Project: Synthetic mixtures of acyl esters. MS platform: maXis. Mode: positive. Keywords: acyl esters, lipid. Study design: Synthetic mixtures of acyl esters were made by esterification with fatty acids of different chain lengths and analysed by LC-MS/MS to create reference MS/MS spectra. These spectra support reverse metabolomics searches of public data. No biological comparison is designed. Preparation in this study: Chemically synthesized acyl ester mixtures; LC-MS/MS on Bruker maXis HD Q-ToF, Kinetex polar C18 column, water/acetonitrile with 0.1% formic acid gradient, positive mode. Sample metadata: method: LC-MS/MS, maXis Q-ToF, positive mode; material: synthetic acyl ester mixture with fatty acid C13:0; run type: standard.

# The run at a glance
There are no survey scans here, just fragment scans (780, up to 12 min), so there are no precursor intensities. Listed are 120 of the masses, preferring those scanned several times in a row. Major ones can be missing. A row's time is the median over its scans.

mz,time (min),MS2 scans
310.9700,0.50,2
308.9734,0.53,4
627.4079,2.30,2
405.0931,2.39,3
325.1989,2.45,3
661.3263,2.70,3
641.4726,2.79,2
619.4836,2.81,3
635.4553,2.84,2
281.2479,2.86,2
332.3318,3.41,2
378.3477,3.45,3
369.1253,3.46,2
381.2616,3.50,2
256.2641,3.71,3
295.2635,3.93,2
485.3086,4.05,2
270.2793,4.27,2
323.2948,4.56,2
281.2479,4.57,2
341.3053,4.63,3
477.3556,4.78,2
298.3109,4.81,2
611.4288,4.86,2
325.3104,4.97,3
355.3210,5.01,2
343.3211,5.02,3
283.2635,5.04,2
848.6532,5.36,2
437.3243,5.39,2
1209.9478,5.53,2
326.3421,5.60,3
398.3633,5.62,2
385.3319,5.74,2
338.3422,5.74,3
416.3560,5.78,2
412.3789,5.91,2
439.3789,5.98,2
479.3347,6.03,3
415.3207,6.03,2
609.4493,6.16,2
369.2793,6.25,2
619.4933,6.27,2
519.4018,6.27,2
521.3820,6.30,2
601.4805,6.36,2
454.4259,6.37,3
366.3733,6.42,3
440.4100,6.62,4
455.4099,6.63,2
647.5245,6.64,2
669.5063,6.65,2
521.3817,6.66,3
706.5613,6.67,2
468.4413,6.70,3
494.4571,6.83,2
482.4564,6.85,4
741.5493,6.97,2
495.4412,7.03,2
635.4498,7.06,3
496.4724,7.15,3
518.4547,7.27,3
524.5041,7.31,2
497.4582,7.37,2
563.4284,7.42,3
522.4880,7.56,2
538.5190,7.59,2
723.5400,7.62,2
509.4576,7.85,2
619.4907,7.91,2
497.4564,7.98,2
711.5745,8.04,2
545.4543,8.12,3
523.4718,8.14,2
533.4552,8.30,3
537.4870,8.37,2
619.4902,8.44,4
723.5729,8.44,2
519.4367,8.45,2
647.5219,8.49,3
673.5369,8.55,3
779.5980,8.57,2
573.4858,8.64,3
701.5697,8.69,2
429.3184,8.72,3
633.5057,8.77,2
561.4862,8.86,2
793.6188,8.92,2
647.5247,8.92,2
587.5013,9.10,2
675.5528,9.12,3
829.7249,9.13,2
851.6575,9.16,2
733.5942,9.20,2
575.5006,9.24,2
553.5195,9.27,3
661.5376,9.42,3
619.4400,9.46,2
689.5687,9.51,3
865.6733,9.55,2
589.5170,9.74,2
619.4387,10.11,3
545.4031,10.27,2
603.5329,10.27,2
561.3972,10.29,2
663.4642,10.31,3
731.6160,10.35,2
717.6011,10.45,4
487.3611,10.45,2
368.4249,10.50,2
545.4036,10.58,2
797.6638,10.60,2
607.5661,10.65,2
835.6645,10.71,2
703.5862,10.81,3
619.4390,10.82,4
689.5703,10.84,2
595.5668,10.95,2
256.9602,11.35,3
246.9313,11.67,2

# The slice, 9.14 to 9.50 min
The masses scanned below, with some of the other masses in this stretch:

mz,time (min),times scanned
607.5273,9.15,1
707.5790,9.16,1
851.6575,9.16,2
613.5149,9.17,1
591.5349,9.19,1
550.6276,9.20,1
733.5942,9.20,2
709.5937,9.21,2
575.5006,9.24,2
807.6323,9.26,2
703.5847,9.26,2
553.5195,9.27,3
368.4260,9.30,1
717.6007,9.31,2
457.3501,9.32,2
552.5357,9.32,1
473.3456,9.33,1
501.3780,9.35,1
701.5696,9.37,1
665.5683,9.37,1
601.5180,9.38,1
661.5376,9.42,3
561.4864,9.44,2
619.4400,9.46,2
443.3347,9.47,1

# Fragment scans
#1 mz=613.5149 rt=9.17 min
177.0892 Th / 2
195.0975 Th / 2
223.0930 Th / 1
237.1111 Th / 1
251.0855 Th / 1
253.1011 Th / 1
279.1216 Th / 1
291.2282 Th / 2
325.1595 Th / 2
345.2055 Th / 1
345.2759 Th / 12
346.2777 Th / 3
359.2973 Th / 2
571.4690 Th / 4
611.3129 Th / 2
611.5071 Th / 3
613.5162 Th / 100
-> Tentative composition C38H70NaO4+. Another ion of the same compound would help confirm this.

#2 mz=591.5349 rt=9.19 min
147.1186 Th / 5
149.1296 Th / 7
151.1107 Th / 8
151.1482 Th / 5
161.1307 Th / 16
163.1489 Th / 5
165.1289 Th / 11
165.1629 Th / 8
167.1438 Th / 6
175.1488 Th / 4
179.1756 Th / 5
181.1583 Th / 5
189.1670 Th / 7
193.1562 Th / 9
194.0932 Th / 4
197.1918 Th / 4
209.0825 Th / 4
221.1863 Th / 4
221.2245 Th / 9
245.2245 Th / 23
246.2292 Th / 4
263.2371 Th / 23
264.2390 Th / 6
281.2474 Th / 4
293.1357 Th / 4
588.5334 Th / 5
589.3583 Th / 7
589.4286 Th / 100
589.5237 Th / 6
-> Tentative composition C38H71O4+. A better scan would help confirm this. Much of the strong signal is not assigned to this ion.

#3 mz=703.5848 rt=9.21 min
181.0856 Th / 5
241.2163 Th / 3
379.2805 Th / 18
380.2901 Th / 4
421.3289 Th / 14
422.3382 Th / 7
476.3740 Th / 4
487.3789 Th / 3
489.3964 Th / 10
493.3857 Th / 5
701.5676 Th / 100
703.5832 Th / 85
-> Tentative composition C42H80NaO6+. A better scan would help confirm this.

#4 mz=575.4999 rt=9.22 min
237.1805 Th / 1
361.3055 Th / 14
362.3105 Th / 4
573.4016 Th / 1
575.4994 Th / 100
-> Ion formula C35H68NaO4+; adduct and structure open. Another ion of the same compound would help confirm this.

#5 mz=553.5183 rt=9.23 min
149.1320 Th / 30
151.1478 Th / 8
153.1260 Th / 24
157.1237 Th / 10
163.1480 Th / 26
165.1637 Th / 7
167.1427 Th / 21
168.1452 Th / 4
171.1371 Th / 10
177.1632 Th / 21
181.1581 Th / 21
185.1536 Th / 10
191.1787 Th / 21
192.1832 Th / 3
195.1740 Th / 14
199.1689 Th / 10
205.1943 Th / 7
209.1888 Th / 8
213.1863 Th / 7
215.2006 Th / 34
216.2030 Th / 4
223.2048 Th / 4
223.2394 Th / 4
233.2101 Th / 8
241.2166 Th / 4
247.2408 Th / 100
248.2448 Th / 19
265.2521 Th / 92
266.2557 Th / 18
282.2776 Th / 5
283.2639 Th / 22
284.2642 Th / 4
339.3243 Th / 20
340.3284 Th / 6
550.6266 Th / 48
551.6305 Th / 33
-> Ion formula C35H69O4+; adduct and structure open. Class: Fatty Acyls.
Peak assignments:
  149.1320 C11H17+
  151.1478 C11H19+
  163.1480 C12H19+
  165.1637 C12H21+
  167.1427 C11H19O+
  171.1371 C10H19O2+
  177.1632 C13H21+
  181.1581 C12H21O+
  185.1536 C11H21O2+
  191.1787 C14H23+
  195.1740 C13H23O+
  199.1689 C12H23O2+
  205.1943 C15H25+
  215.2006 C13H27O2+
  223.2048 C15H27O+
  233.2101 C13H29O3+
  265.2521 C18H33O+
  283.2639 C18H35O2+

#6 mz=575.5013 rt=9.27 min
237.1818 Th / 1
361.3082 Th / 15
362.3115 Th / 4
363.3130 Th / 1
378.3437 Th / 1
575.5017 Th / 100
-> Tentatively 2-heptadecanoyloxyoctadecanoic acid, CCCCCCCCCCCCCCCCC(=O)OC(CCCCCCCCCCCCCCCC)C(=O)O or a related isomer (C35H68O4, [M+Na]+). Class: Fatty Acyls. Another ion of the same compound would help confirm this.
Peak assignments:
  237.1818 C13H26NaO2+
  361.3082 C22H42NaO2+
  575.5017 C35H68NaO4+ (precursor)

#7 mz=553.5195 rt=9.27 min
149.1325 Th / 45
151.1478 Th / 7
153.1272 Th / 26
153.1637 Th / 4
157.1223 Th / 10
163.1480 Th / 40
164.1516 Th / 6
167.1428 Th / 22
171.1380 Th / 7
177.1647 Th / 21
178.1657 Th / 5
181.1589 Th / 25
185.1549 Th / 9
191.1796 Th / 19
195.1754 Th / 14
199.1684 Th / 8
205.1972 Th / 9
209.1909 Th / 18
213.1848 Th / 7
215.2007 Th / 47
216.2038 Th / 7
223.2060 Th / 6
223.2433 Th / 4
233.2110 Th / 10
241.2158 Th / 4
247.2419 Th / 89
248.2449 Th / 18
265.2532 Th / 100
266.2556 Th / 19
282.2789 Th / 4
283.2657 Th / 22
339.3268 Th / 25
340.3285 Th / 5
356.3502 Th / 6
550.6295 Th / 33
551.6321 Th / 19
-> Elutes with scan 6, and together they fit one molecule, C35H68O4, as [M+Na]+ there and [M+H]+ here. So this ion is probably C35H69O4+.
Peak assignments:
  149.1325 C11H17+
  151.1478 C11H19+
  153.1272 C10H17O+
  153.1637 C11H21+
  157.1223 C9H17O2+
  163.1480 C12H19+
  167.1428 C11H19O+
  171.1380 C10H19O2+
  181.1589 C12H21O+
  191.1796 C14H23+
  199.1684 C12H23O2+
  209.1909 C14H25O+
  213.1848 C13H25O2+
  215.2007 C13H27O2+
  223.2060 C15H27O+
  233.2110 C13H29O3+
  241.2158 C15H29O2+
  247.2419 C18H31+
  265.2532 C18H33O+

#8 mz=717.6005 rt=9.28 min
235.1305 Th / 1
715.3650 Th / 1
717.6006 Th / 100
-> Tentative composition C43H82NaO6+. A better scan would help confirm this.
Peak assignments:
  235.1305 C12H20NaO3+
  717.6006 C43H82NaO6+ (precursor)

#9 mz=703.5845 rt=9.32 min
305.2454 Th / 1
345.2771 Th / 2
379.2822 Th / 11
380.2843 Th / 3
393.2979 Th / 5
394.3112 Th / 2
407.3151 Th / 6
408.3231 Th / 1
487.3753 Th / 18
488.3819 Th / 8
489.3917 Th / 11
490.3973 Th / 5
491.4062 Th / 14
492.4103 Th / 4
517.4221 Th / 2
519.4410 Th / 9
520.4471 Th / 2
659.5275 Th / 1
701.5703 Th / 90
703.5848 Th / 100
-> Tentative composition C42H80NaO6+. A better scan would help confirm this.

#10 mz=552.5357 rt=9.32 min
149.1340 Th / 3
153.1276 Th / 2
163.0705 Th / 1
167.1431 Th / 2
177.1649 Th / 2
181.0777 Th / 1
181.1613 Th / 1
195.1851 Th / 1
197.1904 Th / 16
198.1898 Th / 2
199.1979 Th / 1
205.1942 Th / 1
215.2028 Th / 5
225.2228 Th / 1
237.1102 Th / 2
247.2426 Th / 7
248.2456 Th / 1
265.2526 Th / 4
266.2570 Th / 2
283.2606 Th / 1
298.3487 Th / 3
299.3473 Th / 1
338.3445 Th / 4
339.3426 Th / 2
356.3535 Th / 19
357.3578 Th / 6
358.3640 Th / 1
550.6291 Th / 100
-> Tentative composition C35H70NO3+. Much of the strong signal is not assigned to this ion.

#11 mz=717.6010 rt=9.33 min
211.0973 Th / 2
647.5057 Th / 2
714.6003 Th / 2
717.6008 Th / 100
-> Tentative composition C43H82NaO6+. A better scan would help confirm this.

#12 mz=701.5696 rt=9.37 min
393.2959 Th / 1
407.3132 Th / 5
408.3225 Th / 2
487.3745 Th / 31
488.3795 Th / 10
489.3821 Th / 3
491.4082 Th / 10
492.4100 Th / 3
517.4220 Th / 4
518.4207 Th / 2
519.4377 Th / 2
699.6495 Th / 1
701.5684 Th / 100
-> Tentative composition C42H78NaO6+.
Peak assignments:
  407.3132 C23H44NaO4+
  487.3745 C29H52NaO4+
  517.4220 C31H58NaO4+
  519.4377 C31H60NaO4+
  701.5684 C42H78NaO6+ (precursor)

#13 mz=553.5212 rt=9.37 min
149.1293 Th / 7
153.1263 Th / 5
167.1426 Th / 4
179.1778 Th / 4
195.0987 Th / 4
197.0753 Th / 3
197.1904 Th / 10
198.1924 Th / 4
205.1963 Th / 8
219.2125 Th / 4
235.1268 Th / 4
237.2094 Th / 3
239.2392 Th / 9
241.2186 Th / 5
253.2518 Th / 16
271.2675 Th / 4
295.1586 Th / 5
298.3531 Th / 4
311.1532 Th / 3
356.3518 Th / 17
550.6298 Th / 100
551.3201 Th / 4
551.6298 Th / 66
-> Appears at about the same time as scan 6, and the two masses fit one molecule, C35H68O4, as [M+Na]+ there and [M+H]+ here. Without that clue: Reads as inorganic or metal-containing ion.

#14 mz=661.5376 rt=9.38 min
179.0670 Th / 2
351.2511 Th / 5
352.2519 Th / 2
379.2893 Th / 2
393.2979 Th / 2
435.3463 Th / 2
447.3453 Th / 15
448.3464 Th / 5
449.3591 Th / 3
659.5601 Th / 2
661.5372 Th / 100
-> Tentative composition C39H74NaO6+.
Peak assignments:
  179.0670 C8H12NaO3+
  351.2511 C19H36NaO4+
  393.2979 C22H42NaO4+
  435.3463 C27H47O4+
  447.3453 C26H48NaO4+
  449.3591 C26H50NaO4+
  661.5372 C39H74NaO6+ (precursor)

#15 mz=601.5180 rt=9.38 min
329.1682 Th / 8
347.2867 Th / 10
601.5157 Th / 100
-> Tentative composition C37H70NaO4+. Another ion of the same compound would help confirm this.

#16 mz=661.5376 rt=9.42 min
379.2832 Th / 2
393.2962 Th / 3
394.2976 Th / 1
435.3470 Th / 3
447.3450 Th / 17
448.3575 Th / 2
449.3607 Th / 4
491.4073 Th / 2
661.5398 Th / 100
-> Tentative composition C39H74NaO6+.
Peak assignments:
  379.2832 C23H39O4+
  393.2962 C22H42NaO4+
  435.3470 C27H47O4+
  447.3450 C26H48NaO4+
  449.3607 C26H50NaO4+
  491.4073 C29H56NaO4+
  661.5398 C39H74NaO6+ (precursor)

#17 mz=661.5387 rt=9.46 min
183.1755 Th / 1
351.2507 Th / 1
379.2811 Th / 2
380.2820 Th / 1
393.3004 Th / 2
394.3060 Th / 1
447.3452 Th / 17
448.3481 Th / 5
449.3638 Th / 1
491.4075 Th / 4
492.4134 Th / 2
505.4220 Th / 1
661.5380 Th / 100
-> Tentative composition C39H74NaO6+.
Peak assignments:
  351.2507 C19H36NaO4+
  379.2811 C21H40NaO4+
  393.3004 C24H41O4+
  447.3452 C26H48NaO4+
  491.4075 C29H56NaO4+
  505.4220 C30H58NaO4+
  661.5380 C39H74NaO6+ (precursor)

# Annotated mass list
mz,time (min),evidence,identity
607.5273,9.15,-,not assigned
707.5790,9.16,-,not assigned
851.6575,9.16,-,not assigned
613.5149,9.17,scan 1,tentatively C38H70NaO4+
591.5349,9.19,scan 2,tentatively C38H71O4+ (the spectrum may be mixed)
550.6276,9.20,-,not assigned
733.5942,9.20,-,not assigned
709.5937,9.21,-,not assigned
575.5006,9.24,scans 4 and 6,"tentatively 2-heptadecanoyloxyoctadecanoic acid or an isomer, C35H68O4 [M+Na]+"
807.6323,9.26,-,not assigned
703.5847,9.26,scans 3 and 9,tentatively C42H80NaO6+
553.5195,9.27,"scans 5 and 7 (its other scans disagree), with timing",probably [M+H]+ of the molecule that gives 575.5006 (tentatively 2-heptadecanoyloxyoctadecanoic acid or an isomer)
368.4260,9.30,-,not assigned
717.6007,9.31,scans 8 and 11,tentatively C43H82NaO6+
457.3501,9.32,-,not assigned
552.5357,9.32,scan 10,tentatively C35H70NO3+ (the spectrum may be mixed)
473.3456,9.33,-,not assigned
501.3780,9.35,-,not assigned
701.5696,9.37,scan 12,tentatively C42H78NaO6+
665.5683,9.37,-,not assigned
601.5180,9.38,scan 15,tentatively C37H70NaO4+
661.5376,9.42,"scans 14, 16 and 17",tentatively C39H74NaO6+
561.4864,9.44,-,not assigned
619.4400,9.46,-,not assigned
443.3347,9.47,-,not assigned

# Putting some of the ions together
- At 9.24 min, 2 masses probably come from one molecule, tentatively 2-heptadecanoyloxyoctadecanoic acid or an isomer (C35H68O4): 575.5006 [M+Na]+ and 553.5195 [M+H]+.